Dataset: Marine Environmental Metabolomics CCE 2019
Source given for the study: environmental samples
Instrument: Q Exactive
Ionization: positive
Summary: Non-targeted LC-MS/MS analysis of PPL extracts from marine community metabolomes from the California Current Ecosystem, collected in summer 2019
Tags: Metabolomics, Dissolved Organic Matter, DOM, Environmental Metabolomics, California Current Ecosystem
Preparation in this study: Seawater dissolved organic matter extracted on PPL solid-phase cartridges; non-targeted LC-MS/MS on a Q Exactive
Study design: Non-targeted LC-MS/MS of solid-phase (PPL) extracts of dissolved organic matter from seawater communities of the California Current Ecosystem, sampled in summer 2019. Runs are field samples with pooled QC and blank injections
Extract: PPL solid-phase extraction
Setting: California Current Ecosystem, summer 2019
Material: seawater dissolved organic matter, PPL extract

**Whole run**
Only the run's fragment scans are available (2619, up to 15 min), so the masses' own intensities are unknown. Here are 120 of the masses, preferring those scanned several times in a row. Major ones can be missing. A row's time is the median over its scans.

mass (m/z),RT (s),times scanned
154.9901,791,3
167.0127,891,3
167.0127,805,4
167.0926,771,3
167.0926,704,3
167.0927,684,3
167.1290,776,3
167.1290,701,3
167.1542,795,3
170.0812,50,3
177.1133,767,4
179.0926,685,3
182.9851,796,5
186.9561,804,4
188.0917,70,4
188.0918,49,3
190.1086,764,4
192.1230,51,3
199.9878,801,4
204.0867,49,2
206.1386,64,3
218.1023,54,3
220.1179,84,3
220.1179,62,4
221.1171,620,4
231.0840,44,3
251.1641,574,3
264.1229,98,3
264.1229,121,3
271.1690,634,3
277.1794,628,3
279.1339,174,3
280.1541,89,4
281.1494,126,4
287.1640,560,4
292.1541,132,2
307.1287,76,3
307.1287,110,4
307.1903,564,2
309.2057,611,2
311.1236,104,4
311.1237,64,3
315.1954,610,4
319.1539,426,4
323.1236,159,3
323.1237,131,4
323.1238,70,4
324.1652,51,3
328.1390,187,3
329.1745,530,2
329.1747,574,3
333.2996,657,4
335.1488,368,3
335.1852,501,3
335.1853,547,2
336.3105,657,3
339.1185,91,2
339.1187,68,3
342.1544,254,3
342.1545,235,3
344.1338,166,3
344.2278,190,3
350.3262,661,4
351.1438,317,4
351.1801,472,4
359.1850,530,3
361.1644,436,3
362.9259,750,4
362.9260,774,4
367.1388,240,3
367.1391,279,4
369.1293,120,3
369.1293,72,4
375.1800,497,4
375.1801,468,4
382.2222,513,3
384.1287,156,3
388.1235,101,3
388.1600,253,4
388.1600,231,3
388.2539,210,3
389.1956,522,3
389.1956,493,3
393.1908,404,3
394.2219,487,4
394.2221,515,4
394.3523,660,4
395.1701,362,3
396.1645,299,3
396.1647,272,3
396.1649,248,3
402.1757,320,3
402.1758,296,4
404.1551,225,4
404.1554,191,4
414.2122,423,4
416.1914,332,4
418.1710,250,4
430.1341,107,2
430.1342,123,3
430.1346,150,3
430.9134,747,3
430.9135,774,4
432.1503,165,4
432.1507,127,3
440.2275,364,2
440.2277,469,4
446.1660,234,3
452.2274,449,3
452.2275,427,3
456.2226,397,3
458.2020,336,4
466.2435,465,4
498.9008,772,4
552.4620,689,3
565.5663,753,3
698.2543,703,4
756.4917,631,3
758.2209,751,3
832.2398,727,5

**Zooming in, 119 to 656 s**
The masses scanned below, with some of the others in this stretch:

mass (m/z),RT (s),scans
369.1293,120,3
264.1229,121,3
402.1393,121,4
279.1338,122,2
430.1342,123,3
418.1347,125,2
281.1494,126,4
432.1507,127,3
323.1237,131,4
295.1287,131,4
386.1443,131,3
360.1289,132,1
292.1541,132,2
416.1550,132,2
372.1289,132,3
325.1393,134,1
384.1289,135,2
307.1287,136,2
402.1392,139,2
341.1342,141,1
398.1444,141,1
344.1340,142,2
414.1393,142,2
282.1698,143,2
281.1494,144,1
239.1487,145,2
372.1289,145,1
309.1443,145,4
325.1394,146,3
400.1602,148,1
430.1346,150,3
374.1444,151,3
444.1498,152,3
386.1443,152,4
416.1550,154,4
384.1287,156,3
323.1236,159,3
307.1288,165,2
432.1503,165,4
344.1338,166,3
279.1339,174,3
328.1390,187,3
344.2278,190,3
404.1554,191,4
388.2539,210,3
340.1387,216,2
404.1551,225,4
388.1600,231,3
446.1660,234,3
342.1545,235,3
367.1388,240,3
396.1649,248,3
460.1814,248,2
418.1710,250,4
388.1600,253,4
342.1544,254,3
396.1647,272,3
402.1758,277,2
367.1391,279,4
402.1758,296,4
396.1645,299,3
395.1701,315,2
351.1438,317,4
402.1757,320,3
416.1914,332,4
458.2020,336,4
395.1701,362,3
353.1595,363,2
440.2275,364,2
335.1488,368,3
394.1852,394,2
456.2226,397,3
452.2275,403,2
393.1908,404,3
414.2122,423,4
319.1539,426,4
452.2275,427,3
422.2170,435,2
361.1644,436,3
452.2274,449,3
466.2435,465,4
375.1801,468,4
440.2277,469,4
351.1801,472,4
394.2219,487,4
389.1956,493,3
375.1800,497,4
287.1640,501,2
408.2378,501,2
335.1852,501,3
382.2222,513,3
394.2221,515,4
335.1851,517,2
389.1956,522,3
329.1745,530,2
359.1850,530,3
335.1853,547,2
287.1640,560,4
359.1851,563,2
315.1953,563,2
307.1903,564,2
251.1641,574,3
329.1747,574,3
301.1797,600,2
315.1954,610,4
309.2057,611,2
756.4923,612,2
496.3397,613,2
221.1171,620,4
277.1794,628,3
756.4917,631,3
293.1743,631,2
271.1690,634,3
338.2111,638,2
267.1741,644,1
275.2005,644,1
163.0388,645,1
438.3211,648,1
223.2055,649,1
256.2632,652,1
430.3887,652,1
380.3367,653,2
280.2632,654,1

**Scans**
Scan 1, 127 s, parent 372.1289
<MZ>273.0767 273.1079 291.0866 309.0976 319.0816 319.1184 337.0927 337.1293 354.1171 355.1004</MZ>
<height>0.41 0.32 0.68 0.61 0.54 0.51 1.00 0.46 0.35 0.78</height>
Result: The ion is C16H22NO9+. Confidence 1.00.
Assigned peaks:
  273.0767 = C15H13O5+
  291.0866 = C15H15O6+
  309.0976 = C15H17O7+ (CH5NO2 lost)
  319.0816 = C16H15O7+ (2 H2O + NH3 lost)
  337.0927 = C16H17O8+ (H2O + NH3 lost)

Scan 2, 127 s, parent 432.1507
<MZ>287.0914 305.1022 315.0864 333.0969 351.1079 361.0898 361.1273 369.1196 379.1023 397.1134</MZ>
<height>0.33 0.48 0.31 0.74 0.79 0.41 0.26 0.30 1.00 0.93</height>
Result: Ion C18H26NO11+, likely [M+NH4]+ of C18H22O11; structure open. Confidence 0.95.
Assigned peaks:
  287.0914 = C16H15O5+
  305.1022 = C16H17O6+
  315.0864 = C17H15O6+
  333.0969 = C17H17O7+
  351.1079 = C17H19O8+
  369.1196 = C17H21O9+ (CH5NO2 lost)
  379.1023 = C18H19O9+ (2 H2O + NH3 lost)
  397.1134 = C18H21O10+ (H2O + NH3 lost)

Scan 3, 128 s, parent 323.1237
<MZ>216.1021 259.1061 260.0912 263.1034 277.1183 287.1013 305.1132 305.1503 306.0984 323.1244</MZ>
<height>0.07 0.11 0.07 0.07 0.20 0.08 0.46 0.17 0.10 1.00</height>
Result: The ion is C15H19N2O6+. Confidence 0.99.
Assigned peaks:
  216.1021 = C13H14NO2+
  259.1061 = C11H17NO6+•
  263.1034 = C13H15N2O4+ (C2H4O2 lost)
  277.1183 = C14H17N2O4+ (CH2O2 lost)
  305.1132 = C15H17N2O5+ (H2O lost)
  306.0984 = C15H16NO6+ (NH3 lost)
  323.1244 = C15H19N2O6+ (precursor)

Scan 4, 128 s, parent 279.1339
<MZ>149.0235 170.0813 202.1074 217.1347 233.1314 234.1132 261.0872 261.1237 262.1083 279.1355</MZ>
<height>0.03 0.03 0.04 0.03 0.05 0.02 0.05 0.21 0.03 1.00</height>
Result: The ion is C14H19N2O4+. Confidence 0.94.
Assigned peaks:
  149.0235 = C8H5O3+
  170.0813 = C8H12NO3+
  202.1074 = C9H16NO4+ (C5H3N lost)
  217.1347 = C13H17N2O+ (CH2O3 lost)
  234.1132 = C13H16NO3+ (CH3NO lost)
  261.1237 = C14H17N2O3+ (H2O lost)
  262.1083 = C14H16NO4+ (NH3 lost)
  279.1355 = C14H19N2O4+ (precursor)

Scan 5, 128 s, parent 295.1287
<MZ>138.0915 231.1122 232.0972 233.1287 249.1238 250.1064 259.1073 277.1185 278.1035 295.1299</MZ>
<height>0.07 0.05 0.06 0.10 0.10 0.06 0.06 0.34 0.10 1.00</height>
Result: The ion is C14H19N2O5+. Confidence 1.00.
Assigned peaks:
  138.0915 = C8H12NO+
  232.0972 = C13H14NO3+ (CH5NO2 lost)
  233.1287 = C13H17N2O2+ (CH2O3 lost)
  249.1238 = C13H17N2O3+ (CH2O2 lost)
  277.1185 = C14H17N2O4+ (H2O lost)
  278.1035 = C14H16NO5+ (NH3 lost)
  295.1299 = C14H19N2O5+ (precursor)

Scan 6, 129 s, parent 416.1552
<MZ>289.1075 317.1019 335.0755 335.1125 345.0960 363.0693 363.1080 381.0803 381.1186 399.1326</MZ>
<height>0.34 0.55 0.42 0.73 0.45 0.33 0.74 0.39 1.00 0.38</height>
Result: Ion C18H26NO10+, likely [M+NH4]+ of C18H22O10; structure open. Confidence 0.99.
Assigned peaks:
  289.1075 = C16H17O5+
  317.1019 = C17H17O6+
  335.1125 = C17H19O7+
  363.1080 = C18H19O8+ (2 H2O + NH3 lost)
  381.1186 = C18H21O9+ (H2O + NH3 lost)

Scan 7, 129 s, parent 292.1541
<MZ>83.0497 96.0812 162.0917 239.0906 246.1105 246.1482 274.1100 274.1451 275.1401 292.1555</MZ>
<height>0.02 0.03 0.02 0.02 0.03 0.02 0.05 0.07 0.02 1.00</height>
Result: The ion is C16H22NO4+. Confidence 0.95.
Assigned peaks:
  83.0497 = C5H7O+
  96.0812 = C6H10N+
  162.0917 = C10H12NO+
  274.1451 = C16H20NO3+ (H2O lost)
  292.1555 = C16H22NO4+ (precursor)
Ranked candidates for C16H21NO4 [M+H]+:
  4-cyano-4-(3,4-dimethoxyphenyl)-5-methylhexanoic acid, COc1ccc(C(C#N)(CCC(=O)O)C(C)C)cc1OC 0.19
  CCN(CC)c1ccc2c(c1)OC(=O)C(CC(=O)O)C2C 0.06
  CCC1CN(C)c2cc(C(=O)CCCC(=O)O)ccc2O1 0.03
  not listed 0.72

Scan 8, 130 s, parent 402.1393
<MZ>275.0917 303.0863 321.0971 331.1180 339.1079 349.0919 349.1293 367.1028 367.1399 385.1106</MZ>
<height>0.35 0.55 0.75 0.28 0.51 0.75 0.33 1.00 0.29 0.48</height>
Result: Ion C17H24NO10+, likely [M+NH4]+ of C17H20O10; structure open. Confidence 0.99.
Assigned peaks:
  275.0917 = C15H15O5+
  303.0863 = C16H15O6+
  321.0971 = C16H17O7+
  339.1079 = C16H19O8+ (CH5NO2 lost)
  349.0919 = C17H17O8+ (2 H2O + NH3 lost)
  367.1028 = C17H19O9+ (H2O + NH3 lost)

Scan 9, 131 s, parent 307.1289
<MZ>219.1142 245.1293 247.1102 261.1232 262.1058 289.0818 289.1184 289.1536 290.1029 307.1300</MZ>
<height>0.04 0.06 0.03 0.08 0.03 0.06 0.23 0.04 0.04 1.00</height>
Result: The ion is C15H19N2O5+. Confidence 1.00.
Assigned peaks:
  219.1142 = C12H15N2O2+ (C3H4O3 lost)
  245.1293 = C14H17N2O2+ (CH2O3 lost)
  261.1232 = C14H17N2O3+ (CH2O2 lost)
  289.1184 = C15H17N2O4+ (H2O lost)
  290.1029 = C15H16NO5+ (NH3 lost)
  307.1300 = C15H19N2O5+ (precursor)

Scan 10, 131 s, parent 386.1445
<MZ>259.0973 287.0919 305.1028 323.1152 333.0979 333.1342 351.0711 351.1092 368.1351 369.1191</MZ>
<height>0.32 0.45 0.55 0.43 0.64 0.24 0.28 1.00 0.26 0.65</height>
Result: The ion is C17H24NO9+. Confidence 1.00.
Assigned peaks:
  259.0973 = C15H15O4+
  287.0919 = C16H15O5+
  305.1028 = C16H17O6+
  333.0979 = C17H17O7+ (2 H2O + NH3 lost)
  351.1092 = C17H19O8+ (H2O + NH3 lost)
  368.1351 = C17H22NO8+ (H2O lost)
  369.1191 = C17H21O9+ (NH3 lost)

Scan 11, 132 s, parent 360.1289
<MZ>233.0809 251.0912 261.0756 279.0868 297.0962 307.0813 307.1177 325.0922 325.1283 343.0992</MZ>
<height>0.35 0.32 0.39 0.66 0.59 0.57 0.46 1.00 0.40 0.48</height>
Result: Ion C15H22NO9+, likely [M+NH4]+ of C15H18O9; structure open. Confidence 0.99.
Assigned peaks:
  233.0809 = C13H13O4+
  251.0912 = C13H15O5+
  261.0756 = C14H13O5+
  279.0868 = C14H15O6+
  307.0813 = C15H15O7+ (2 H2O + NH3 lost)
  325.0922 = C15H17O8+ (H2O + NH3 lost)

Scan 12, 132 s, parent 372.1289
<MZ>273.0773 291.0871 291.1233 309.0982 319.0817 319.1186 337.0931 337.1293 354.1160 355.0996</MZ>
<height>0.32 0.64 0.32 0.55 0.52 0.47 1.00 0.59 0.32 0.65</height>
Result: The ion is C16H22NO9+. Confidence 1.00.
Assigned peaks:
  273.0773 = C15H13O5+
  291.0871 = C15H15O6+
  309.0982 = C15H17O7+ (CH5NO2 lost)
  319.0817 = C16H15O7+ (2 H2O + NH3 lost)
  337.0931 = C16H17O8+ (H2O + NH3 lost)

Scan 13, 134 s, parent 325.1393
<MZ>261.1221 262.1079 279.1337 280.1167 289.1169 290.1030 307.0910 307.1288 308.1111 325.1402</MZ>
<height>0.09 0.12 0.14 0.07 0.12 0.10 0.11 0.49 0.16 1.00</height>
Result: The ion is C15H21N2O6+. Confidence 0.99.
Assigned peaks:
  262.1079 = C14H16NO4+ (CH5NO2 lost)
  279.1337 = C14H19N2O4+ (CH2O2 lost)
  290.1030 = C15H16NO5+ (H2O + NH3 lost)
  307.1288 = C15H19N2O5+ (H2O lost)
  325.1402 = C15H21N2O6+ (precursor)

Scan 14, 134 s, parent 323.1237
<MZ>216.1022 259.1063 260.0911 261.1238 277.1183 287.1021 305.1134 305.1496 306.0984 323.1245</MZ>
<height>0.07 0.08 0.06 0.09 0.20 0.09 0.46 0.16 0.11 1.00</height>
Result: The ion is C15H19N2O6+. Confidence 0.99.
Assigned peaks:
  216.1022 = C13H14NO2+
  259.1063 = C11H17NO6+•
  261.1238 = C14H17N2O3+ (CH2O3 lost)
  277.1183 = C14H17N2O4+ (CH2O2 lost)
  305.1134 = C15H17N2O5+ (H2O lost)
  306.0984 = C15H16NO6+ (NH3 lost)
  323.1245 = C15H19N2O6+ (precursor)

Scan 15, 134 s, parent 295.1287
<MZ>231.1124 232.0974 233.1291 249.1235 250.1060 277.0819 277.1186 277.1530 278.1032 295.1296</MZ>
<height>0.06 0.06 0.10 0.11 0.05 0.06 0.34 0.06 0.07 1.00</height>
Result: The ion is C14H19N2O5+. Confidence 1.00.
Assigned peaks:
  232.0974 = C13H14NO3+ (CH5NO2 lost)
  233.1291 = C13H17N2O2+ (CH2O3 lost)
  249.1235 = C13H17N2O3+ (CH2O2 lost)
  277.1186 = C14H17N2O4+ (H2O lost)
  278.1032 = C14H16NO5+ (NH3 lost)
  295.1296 = C14H19N2O5+ (precursor)

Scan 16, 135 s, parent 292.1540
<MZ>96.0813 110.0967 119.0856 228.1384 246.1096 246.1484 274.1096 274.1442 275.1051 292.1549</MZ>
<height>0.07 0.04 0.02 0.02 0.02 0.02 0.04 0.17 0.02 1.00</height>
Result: Ion C16H22NO4+, likely [M+H]+ of C16H21NO4; structure open. Confidence 0.73.
Assigned peaks:
  96.0813 = C6H10N+
  110.0967 = C7H12N+
  119.0856 = C9H11+
  228.1384 = C15H18NO+ (CH2O2 + H2O lost)
  274.1442 = C16H20NO3+ (H2O lost)
  292.1549 = C16H22NO4+ (precursor)

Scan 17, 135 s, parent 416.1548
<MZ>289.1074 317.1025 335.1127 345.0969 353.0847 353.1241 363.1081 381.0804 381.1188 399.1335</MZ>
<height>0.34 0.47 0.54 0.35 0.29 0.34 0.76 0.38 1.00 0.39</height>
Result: Ion C18H26NO10+, likely [M+NH4]+ of C18H22O10; structure open. Confidence 0.98.
Assigned peaks:
  289.1074 = C16H17O5+
  317.1025 = C17H17O6+
  335.1127 = C17H19O7+
  345.0969 = C18H17O7+
  353.1241 = C17H21O8+ (CH5NO2 lost)
  363.1081 = C18H19O8+ (2 H2O + NH3 lost)
  381.1188 = C18H21O9+ (H2O + NH3 lost)

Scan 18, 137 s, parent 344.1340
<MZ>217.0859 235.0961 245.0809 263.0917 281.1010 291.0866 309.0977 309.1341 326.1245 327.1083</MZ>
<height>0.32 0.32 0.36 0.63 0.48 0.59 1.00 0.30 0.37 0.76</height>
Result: The ion is C15H22NO8+. Confidence 1.00.
Assigned peaks:
  217.0859 = C13H13O3+
  245.0809 = C14H13O4+
  263.0917 = C14H15O5+
  291.0866 = C15H15O6+ (2 H2O + NH3 lost)
  309.0977 = C15H17O7+ (H2O + NH3 lost)
  326.1245 = C15H20NO7+ (H2O lost)
  327.1083 = C15H19O8+ (NH3 lost)

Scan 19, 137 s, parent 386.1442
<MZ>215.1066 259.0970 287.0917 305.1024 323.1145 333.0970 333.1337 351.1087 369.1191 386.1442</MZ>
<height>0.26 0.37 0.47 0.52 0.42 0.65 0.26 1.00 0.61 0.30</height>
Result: The ion is C17H24NO9+. Confidence 1.00.
Assigned peaks:
  215.1066 = C14H15O2+
  259.0970 = C15H15O4+
  287.0917 = C16H15O5+
  305.1024 = C16H17O6+
  323.1145 = C16H19O7+ (CH5NO2 lost)
  333.0970 = C17H17O7+ (2 H2O + NH3 lost)
  351.1087 = C17H19O8+ (H2O + NH3 lost)
  369.1191 = C17H21O9+ (NH3 lost)
  386.1442 = C17H24NO9+ (precursor)

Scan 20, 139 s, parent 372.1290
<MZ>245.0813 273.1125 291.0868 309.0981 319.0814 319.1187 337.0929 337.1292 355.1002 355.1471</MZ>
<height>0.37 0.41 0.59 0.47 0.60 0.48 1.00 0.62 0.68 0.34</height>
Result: The ion is C16H22NO9+. Confidence 1.00.
Assigned peaks:
  245.0813 = C14H13O4+
  291.0868 = C15H15O6+
  309.0981 = C15H17O7+ (CH5NO2 lost)
  319.0814 = C16H15O7+ (2 H2O + NH3 lost)
  337.0929 = C16H17O8+ (H2O + NH3 lost)

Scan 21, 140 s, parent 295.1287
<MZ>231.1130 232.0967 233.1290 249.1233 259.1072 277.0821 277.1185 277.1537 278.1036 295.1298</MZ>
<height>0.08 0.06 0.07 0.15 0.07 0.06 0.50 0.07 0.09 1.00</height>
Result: The ion is C14H19N2O5+. Confidence 1.00.
Assigned peaks:
  231.1130 = C13H15N2O2+ (CH2O2 + H2O lost)
  232.0967 = C13H14NO3+ (CH5NO2 lost)
  233.1290 = C13H17N2O2+ (CH2O3 lost)
  249.1233 = C13H17N2O3+ (CH2O2 lost)
  277.1185 = C14H17N2O4+ (H2O lost)
  278.1036 = C14H16NO5+ (NH3 lost)
  295.1298 = C14H19N2O5+ (precursor)

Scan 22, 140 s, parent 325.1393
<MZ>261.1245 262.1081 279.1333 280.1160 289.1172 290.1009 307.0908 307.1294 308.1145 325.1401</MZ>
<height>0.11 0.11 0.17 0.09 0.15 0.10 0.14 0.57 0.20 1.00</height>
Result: The ion is C15H21N2O6+. Confidence 0.99.
Assigned peaks:
  261.1245 = C14H17N2O3+ (CH2O2 + H2O lost)
  262.1081 = C14H16NO4+ (CH5NO2 lost)
  307.1294 = C15H19N2O5+ (H2O lost)
  308.1145 = C15H18NO6+ (NH3 lost)
  325.1401 = C15H21N2O6+ (precursor)

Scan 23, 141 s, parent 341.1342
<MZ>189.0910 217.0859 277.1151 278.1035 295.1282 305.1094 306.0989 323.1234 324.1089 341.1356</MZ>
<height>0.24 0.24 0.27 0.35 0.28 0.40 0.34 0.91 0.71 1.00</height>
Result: The ion is C15H21N2O7+. Confidence 0.95.
Assigned peaks:
  189.0910 = C12H13O2+
  217.0859 = C13H13O3+
  278.1035 = C14H16NO5+ (CH5NO2 lost)
  306.0989 = C15H16NO6+ (H2O + NH3 lost)
  323.1234 = C15H19N2O6+ (H2O lost)
  324.1089 = C15H18NO7+ (NH3 lost)
  341.1356 = C15H21N2O7+ (precursor)

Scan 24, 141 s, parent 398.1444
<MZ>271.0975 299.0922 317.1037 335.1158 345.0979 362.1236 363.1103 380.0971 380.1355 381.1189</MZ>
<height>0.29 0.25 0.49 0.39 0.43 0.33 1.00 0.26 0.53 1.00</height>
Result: The ion is C18H24NO9+. Confidence 1.00.
Assigned peaks:
  271.0975 = C16H15O4+
  299.0922 = C17H15O5+
  317.1037 = C17H17O6+
  345.0979 = C18H17O7+ (2 H2O + NH3 lost)
  362.1236 = C18H20NO7+ (2 H2O lost)
  380.1355 = C18H22NO8+ (H2O lost)
  381.1189 = C18H21O9+ (NH3 lost)

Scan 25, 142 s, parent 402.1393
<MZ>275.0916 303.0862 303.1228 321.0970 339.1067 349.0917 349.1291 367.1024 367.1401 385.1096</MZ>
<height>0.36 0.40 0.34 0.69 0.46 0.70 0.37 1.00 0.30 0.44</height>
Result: Ion C17H24NO10+, likely [M+NH4]+ of C17H20O10; structure open. Confidence 0.98.
Assigned peaks:
  275.0916 = C15H15O5+
  303.0862 = C16H15O6+
  321.0970 = C16H17O7+
  349.0917 = C17H17O8+ (2 H2O + NH3 lost)
  367.1024 = C17H19O9+ (H2O + NH3 lost)

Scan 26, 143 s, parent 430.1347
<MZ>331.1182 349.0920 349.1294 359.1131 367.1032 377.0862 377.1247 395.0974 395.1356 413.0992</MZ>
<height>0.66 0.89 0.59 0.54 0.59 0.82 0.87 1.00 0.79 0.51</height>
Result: Ion C18H24NO11+, likely [M+NH4]+ of C18H20O11; structure open. Confidence 0.95.
Assigned peaks:
  349.0920 = C17H17O8+
  367.1032 = C17H19O9+ (CH5NO2 lost)
  395.0974 = C18H19O10+ (H2O + NH3 lost)

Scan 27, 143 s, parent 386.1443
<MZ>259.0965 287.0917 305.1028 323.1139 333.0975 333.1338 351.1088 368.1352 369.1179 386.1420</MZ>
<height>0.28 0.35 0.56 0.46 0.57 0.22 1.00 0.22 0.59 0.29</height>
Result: The ion is C17H24NO9+. Confidence 1.00.
Assigned peaks:
  259.0965 = C15H15O4+
  287.0917 = C16H15O5+
  305.1028 = C16H17O6+
  323.1139 = C16H19O7+ (CH5NO2 lost)
  333.0975 = C17H17O7+ (2 H2O + NH3 lost)
  351.1088 = C17H19O8+ (H2O + NH3 lost)
  368.1352 = C17H22NO8+ (H2O lost)
  369.1179 = C17H21O9+ (NH3 lost)
  386.1420 = C17H24NO9+ (precursor)

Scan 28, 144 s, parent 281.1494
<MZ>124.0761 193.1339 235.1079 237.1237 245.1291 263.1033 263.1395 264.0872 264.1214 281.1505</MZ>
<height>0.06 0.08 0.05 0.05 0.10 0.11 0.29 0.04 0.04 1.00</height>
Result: The ion is C14H21N2O4+. Confidence 0.97.
Assigned peaks:
  124.0761 = C7H10NO+
  193.1339 = C11H17N2O+ (C3H4O3 lost)
  235.1079 = C12H15N2O3+ (C2H6O lost)
  237.1237 = C12H17N2O3+ (C2H4O lost)
  245.1291 = C14H17N2O2+ (2 H2O lost)
  263.1395 = C14H19N2O3+ (H2O lost)
  281.1505 = C14H21N2O4+ (precursor)

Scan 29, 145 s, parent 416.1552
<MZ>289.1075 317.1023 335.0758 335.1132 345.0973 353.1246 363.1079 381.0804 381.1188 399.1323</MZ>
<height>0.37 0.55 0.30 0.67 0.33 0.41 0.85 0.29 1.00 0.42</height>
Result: Ion C18H26NO10+, likely [M+NH4]+ of C18H22O10; structure open. Confidence 0.98.
Assigned peaks:
  289.1075 = C16H17O5+
  317.1023 = C17H17O6+
  335.0758 = C16H15O8+
  335.1132 = C17H19O7+
  345.0973 = C18H17O7+
  353.1246 = C17H21O8+ (CH5NO2 lost)
  363.1079 = C18H19O8+ (2 H2O + NH3 lost)
  381.1188 = C18H21O9+ (H2O + NH3 lost)

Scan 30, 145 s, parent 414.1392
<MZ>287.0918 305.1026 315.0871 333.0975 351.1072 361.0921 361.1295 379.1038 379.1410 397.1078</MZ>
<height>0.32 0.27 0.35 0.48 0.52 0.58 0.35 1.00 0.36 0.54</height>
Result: The ion is C18H24NO10+. Confidence 0.96.
Assigned peaks:
  287.0918 = C16H15O5+
  305.1026 = C16H17O6+
  315.0871 = C17H15O6+
  333.0975 = C17H17O7+
  351.1072 = C17H19O8+ (CH5NO2 lost)
  361.0921 = C18H17O8+ (2 H2O + NH3 lost)
  379.1038 = C18H19O9+ (H2O + NH3 lost)

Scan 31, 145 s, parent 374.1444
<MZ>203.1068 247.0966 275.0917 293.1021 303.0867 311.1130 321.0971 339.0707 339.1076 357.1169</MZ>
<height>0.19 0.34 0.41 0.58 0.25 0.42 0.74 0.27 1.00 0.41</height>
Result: Ion C16H24NO9+, likely [M+NH4]+ of C16H20O9; structure open. Confidence 0.99.
Assigned peaks:
  203.1068 = C13H15O2+
  247.0966 = C14H15O4+
  275.0917 = C15H15O5+
  293.1021 = C15H17O6+
  303.0867 = C16H15O6+
  311.1130 = C15H19O7+ (CH5NO2 lost)
  321.0971 = C16H17O7+ (2 H2O + NH3 lost)
  339.1076 = C16H19O8+ (H2O + NH3 lost)

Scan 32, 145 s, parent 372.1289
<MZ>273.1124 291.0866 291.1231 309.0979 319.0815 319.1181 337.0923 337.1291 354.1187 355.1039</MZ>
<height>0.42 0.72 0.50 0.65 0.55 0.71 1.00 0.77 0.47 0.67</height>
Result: The ion is C16H22NO9+. Confidence 1.00.
Assigned peaks:
  291.0866 = C15H15O6+
  309.0979 = C15H17O7+ (CH5NO2 lost)
  319.0815 = C16H15O7+ (2 H2O + NH3 lost)
  337.0923 = C16H17O8+ (H2O + NH3 lost)
  354.1187 = C16H20NO8+ (H2O lost)
  355.1039 = C16H19O9+ (NH3 lost)

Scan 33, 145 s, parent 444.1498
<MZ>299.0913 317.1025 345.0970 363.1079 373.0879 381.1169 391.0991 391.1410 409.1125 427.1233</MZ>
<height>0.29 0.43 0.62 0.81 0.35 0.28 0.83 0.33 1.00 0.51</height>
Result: Ion C19H26NO11+, likely [M+NH4]+ of C19H22O11; structure open. Confidence 0.97.
Assigned peaks:
  299.0913 = C17H15O5+
  317.1025 = C17H17O6+
  345.0970 = C18H17O7+
  363.1079 = C18H19O8+
  409.1125 = C19H21O10+ (H2O + NH3 lost)
  427.1233 = C19H23O11+ (NH3 lost)

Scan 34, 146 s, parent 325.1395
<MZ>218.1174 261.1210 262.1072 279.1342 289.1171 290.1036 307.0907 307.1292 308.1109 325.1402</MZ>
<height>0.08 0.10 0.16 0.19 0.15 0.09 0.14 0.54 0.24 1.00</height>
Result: The ion is C15H21N2O6+. Confidence 0.99.
Assigned peaks:
  218.1174 = C13H16NO2+
  262.1072 = C14H16NO4+ (CH5NO2 lost)
  279.1342 = C14H19N2O4+ (CH2O2 lost)
  290.1036 = C15H16NO5+ (H2O + NH3 lost)
  307.1292 = C15H19N2O5+ (H2O lost)
  325.1402 = C15H21N2O6+ (precursor)

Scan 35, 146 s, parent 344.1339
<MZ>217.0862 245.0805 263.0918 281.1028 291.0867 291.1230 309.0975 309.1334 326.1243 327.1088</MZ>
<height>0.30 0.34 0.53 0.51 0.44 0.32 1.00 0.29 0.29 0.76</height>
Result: The ion is C15H22NO8+. Confidence 1.00.
Assigned peaks:
  217.0862 = C13H13O3+
  263.0918 = C14H15O5+
  281.1028 = C14H17O6+ (CH5NO2 lost)
  291.0867 = C15H15O6+ (2 H2O + NH3 lost)
  309.0975 = C15H17O7+ (H2O + NH3 lost)
  326.1243 = C15H20NO7+ (H2O lost)
  327.1088 = C15H19O8+ (NH3 lost)

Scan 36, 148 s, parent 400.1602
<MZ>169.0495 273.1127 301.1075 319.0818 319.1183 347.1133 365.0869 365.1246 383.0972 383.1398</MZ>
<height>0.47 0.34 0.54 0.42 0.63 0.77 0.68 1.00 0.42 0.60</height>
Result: The ion is C18H26NO9+. Confidence 1.00.
Assigned peaks:
  169.0495 = C8H9O4+
  273.1127 = C16H17O4+
  301.1075 = C17H17O5+
  319.0818 = C16H15O7+
  319.1183 = C17H19O6+
  347.1133 = C18H19O7+ (2 H2O + NH3 lost)
  365.1246 = C18H21O8+ (H2O + NH3 lost)

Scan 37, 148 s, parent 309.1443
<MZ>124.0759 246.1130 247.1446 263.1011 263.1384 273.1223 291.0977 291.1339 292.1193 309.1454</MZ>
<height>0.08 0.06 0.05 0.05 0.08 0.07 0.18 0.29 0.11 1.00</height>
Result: The ion is C15H21N2O5+. Confidence 0.99.
Assigned peaks:
  124.0759 = C7H10NO+
  246.1130 = C14H16NO3+ (CH5NO2 lost)
  247.1446 = C14H19N2O2+ (CH2O3 lost)
  291.1339 = C15H19N2O4+ (H2O lost)
  292.1193 = C15H18NO5+ (NH3 lost)
  309.1454 = C15H21N2O5+ (precursor)

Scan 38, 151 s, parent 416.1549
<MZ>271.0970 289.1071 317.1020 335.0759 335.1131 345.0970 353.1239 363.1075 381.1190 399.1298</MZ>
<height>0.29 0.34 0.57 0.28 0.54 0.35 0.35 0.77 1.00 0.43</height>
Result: Ion C18H26NO10+, likely [M+NH4]+ of C18H22O10; structure open. Confidence 0.99.
Assigned peaks:
  271.0970 = C16H15O4+
  289.1071 = C16H17O5+
  317.1020 = C17H17O6+
  335.0759 = C16H15O8+
  335.1131 = C17H19O7+
  345.0970 = C18H17O7+
  353.1239 = C17H21O8+ (CH5NO2 lost)
  363.1075 = C18H19O8+ (2 H2O + NH3 lost)
  381.1190 = C18H21O9+ (H2O + NH3 lost)
  399.1298 = C18H23O10+ (NH3 lost)

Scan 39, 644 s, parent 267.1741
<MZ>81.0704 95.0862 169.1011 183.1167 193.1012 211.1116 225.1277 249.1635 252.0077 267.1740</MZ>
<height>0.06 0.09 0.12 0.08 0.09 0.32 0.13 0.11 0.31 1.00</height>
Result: The ion is C19H23O+. Confidence 1.00.
Assigned peaks:
  81.0704 = C6H9+
  95.0862 = C7H11+
  169.1011 = C13H13+ (C6H10O lost)
  183.1167 = C14H15+ (C5H8O lost)
  193.1012 = C15H13+ (C4H10O lost)
  211.1116 = C15H15O+ (C4H8 lost)
  225.1277 = C16H17O+ (C3H6 lost)
  267.1740 = C19H23O+ (precursor)

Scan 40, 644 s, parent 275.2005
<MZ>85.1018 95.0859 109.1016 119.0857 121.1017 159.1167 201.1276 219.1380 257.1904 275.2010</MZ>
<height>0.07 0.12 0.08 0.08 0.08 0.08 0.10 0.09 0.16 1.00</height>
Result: The ion is C18H27O2+. Confidence 1.00.
Assigned peaks:
  85.1018 = C6H13+
  95.0859 = C7H11+
  109.1016 = C8H13+
  119.0857 = C9H11+
  121.1017 = C9H13+
  159.1167 = C12H15+
  201.1276 = C14H17O+ (C4H10O lost)
  219.1380 = C14H19O2+ (C4H8 lost)
  257.1904 = C18H25O+ (H2O lost)
  275.2010 = C18H27O2+ (precursor)

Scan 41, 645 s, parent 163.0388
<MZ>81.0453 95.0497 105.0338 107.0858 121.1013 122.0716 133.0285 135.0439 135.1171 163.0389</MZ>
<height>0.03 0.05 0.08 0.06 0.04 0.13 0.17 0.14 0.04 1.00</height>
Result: The ion is C9H7O3+. Confidence 0.93.
Assigned peaks:
  105.0338 = C7H5O+ (C2H2O2 lost)
  133.0285 = C8H5O2+ (CH2O lost)
  135.0439 = C8H7O2+ (CO lost)
  163.0389 = C9H7O3+ (precursor)

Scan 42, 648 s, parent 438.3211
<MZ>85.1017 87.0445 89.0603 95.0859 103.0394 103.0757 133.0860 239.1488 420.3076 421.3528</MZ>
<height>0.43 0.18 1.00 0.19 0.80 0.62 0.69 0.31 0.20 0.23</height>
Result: The ion is C25H44NO5+. Confidence 0.93.
Assigned peaks:
  85.1017 = C6H13+
  87.0445 = C4H7O2+
  95.0859 = C7H11+
  103.0394 = C4H7O3+
  103.0757 = C5H11O2+

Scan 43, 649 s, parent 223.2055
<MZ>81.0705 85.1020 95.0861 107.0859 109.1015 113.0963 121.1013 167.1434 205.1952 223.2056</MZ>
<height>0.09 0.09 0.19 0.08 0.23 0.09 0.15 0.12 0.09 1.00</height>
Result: Ion C15H27O+, likely [M+H]+ of C15H26O; structure open. Confidence 0.74.
Assigned peaks:
  81.0705 = C6H9+
  85.1020 = C6H13+
  95.0861 = C7H11+
  107.0859 = C8H11+
  109.1015 = C8H13+
  113.0963 = C7H13O+
  121.1013 = C9H13+
  167.1434 = C11H19O+ (C4H8 lost)
  205.1952 = C15H25+ (H2O lost)
  223.2056 = C15H27O+ (precursor)

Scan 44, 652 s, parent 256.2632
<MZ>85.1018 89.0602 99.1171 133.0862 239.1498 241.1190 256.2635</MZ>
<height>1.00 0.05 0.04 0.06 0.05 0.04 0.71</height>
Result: The ion is C16H34NO+. Confidence 0.99.
Assigned peaks:
  85.1018 = C6H13+
  256.2635 = C16H34NO+ (precursor)

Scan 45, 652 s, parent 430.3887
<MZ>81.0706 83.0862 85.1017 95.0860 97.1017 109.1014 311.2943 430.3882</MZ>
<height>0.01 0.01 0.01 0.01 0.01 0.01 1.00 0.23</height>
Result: The ion is C25H52NO4+. Confidence 0.93.
Assigned peaks:
  311.2943 = C20H39O2+
  430.3882 = C25H52NO4+ (precursor)

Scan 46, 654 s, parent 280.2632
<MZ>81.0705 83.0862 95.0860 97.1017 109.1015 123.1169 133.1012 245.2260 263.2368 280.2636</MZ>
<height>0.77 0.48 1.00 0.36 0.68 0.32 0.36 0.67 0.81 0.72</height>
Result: The ion is C18H34NO+. Confidence 0.99. Class: Fatty Acyls.
Assigned peaks:
  81.0705 = C6H9+
  83.0862 = C6H11+
  95.0860 = C7H11+
  97.1017 = C7H13+
  109.1015 = C8H13+
  123.1169 = C9H15+
  133.1012 = C10H13+
  263.2368 = C18H31O+ (NH3 lost)
  280.2636 = C18H34NO+ (precursor)

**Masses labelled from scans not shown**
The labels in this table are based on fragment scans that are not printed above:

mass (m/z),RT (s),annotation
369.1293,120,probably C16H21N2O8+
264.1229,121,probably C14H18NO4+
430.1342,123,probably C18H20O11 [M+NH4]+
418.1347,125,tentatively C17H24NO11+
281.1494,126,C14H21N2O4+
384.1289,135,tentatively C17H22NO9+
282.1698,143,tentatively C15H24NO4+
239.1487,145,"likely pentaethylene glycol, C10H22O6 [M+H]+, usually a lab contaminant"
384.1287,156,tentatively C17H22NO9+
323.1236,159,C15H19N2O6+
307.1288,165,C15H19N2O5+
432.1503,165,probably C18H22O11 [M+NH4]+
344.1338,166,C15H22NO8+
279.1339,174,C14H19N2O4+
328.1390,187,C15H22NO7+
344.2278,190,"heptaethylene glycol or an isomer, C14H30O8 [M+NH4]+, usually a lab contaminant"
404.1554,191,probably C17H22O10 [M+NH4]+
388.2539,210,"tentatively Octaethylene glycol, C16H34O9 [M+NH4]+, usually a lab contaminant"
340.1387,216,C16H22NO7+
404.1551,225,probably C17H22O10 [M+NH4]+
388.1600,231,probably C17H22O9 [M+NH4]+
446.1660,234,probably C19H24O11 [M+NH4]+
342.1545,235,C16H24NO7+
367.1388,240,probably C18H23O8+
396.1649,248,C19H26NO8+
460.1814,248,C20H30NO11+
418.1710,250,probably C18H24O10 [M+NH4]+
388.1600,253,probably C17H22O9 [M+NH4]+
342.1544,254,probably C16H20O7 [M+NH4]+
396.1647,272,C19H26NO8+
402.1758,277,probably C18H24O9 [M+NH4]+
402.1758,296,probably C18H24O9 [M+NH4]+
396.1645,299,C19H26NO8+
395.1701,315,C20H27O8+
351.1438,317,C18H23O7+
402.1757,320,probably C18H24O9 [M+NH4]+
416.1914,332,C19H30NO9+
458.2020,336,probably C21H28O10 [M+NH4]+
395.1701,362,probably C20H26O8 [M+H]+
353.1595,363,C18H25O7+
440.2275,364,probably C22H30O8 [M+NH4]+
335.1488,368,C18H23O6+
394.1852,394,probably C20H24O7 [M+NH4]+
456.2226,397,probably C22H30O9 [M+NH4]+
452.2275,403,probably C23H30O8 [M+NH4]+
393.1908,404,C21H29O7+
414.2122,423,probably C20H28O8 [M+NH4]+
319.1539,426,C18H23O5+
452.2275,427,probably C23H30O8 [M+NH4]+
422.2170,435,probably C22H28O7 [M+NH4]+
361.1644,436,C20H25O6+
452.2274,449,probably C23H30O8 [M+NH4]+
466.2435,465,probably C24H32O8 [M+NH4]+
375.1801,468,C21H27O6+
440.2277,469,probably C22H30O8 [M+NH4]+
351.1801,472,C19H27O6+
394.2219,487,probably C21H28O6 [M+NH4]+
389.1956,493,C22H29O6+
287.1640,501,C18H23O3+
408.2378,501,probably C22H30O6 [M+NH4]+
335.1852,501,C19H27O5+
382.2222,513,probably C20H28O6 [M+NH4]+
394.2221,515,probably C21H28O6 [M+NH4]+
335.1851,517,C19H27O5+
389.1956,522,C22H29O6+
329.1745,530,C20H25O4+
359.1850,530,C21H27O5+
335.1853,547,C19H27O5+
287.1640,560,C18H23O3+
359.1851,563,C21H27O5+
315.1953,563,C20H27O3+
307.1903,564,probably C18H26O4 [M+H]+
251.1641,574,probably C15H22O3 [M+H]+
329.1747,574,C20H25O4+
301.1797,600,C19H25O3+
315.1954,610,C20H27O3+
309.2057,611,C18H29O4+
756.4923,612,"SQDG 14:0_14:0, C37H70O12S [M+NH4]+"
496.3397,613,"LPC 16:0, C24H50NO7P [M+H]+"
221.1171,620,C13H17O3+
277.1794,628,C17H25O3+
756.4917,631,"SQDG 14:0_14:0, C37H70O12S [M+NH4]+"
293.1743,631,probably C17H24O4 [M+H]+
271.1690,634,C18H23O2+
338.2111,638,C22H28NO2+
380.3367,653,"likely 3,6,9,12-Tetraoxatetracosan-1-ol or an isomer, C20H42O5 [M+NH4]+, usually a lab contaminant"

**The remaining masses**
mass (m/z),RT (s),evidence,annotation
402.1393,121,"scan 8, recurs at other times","probably C17H20O10 [M+NH4]+ (perhaps background, or a peak's tail)"
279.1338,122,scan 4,C14H19N2O4+
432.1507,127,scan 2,probably C18H22O11 [M+NH4]+
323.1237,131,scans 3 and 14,C15H19N2O6+
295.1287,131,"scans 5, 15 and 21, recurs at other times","C14H19N2O5+ (perhaps background, or a peak's tail)"
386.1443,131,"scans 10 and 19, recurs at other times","C17H24NO9+ (perhaps background, or a peak's tail)"
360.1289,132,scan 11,probably C15H18O9 [M+NH4]+
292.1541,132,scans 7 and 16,probably C16H21NO4 [M+H]+
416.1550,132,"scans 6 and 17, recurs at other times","probably C18H22O10 [M+NH4]+ (perhaps background, or a peak's tail)"
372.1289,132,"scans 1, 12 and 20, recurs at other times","C16H22NO9+ (perhaps background, or a peak's tail)"
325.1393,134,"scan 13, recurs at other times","C15H21N2O6+ (perhaps background, or a peak's tail)"
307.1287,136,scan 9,C15H19N2O5+
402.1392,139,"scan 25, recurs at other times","probably C17H20O10 [M+NH4]+ (perhaps background, or a peak's tail)"
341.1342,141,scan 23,C15H21N2O7+
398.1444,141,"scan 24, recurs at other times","C18H24NO9+ (perhaps background, or a peak's tail)"
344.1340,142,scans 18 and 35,C15H22NO8+
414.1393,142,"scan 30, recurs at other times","C18H24NO10+ (perhaps background, or a peak's tail)"
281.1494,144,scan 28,C14H21N2O4+
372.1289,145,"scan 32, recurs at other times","C16H22NO9+ (perhaps background, or a peak's tail)"
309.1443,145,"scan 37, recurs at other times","C15H21N2O5+ (perhaps background, or a peak's tail)"
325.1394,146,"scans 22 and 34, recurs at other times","C15H21N2O6+ (perhaps background, or a peak's tail)"
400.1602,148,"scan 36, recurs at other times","C18H26NO9+ (perhaps background, or a peak's tail)"
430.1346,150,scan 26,probably C18H20O11 [M+NH4]+
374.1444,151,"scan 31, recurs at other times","probably C16H20O9 [M+NH4]+ (perhaps background, or a peak's tail)"
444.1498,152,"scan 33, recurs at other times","probably C19H22O11 [M+NH4]+ (perhaps background, or a peak's tail)"
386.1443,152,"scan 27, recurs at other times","C17H24NO9+ (perhaps background, or a peak's tail)"
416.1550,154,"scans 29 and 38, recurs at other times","probably C18H22O10 [M+NH4]+ (perhaps background, or a peak's tail)"
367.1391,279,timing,probably [M+H-H2O]+ of the molecule that gives 402.1758 (C18H24O9)
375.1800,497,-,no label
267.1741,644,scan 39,C19H23O+
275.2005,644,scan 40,C18H27O2+
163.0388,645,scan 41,C9H7O3+
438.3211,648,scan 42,C25H44NO5+
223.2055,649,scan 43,probably C15H26O [M+H]+
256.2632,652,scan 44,C16H34NO+
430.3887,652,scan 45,C25H52NO4+
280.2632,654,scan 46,C18H34NO+

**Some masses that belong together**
- At 277 s, 2 masses probably come from one molecule, C18H24O9: 402.1758 [M+NH4]+ and 367.1391 [M+H-H2O]+.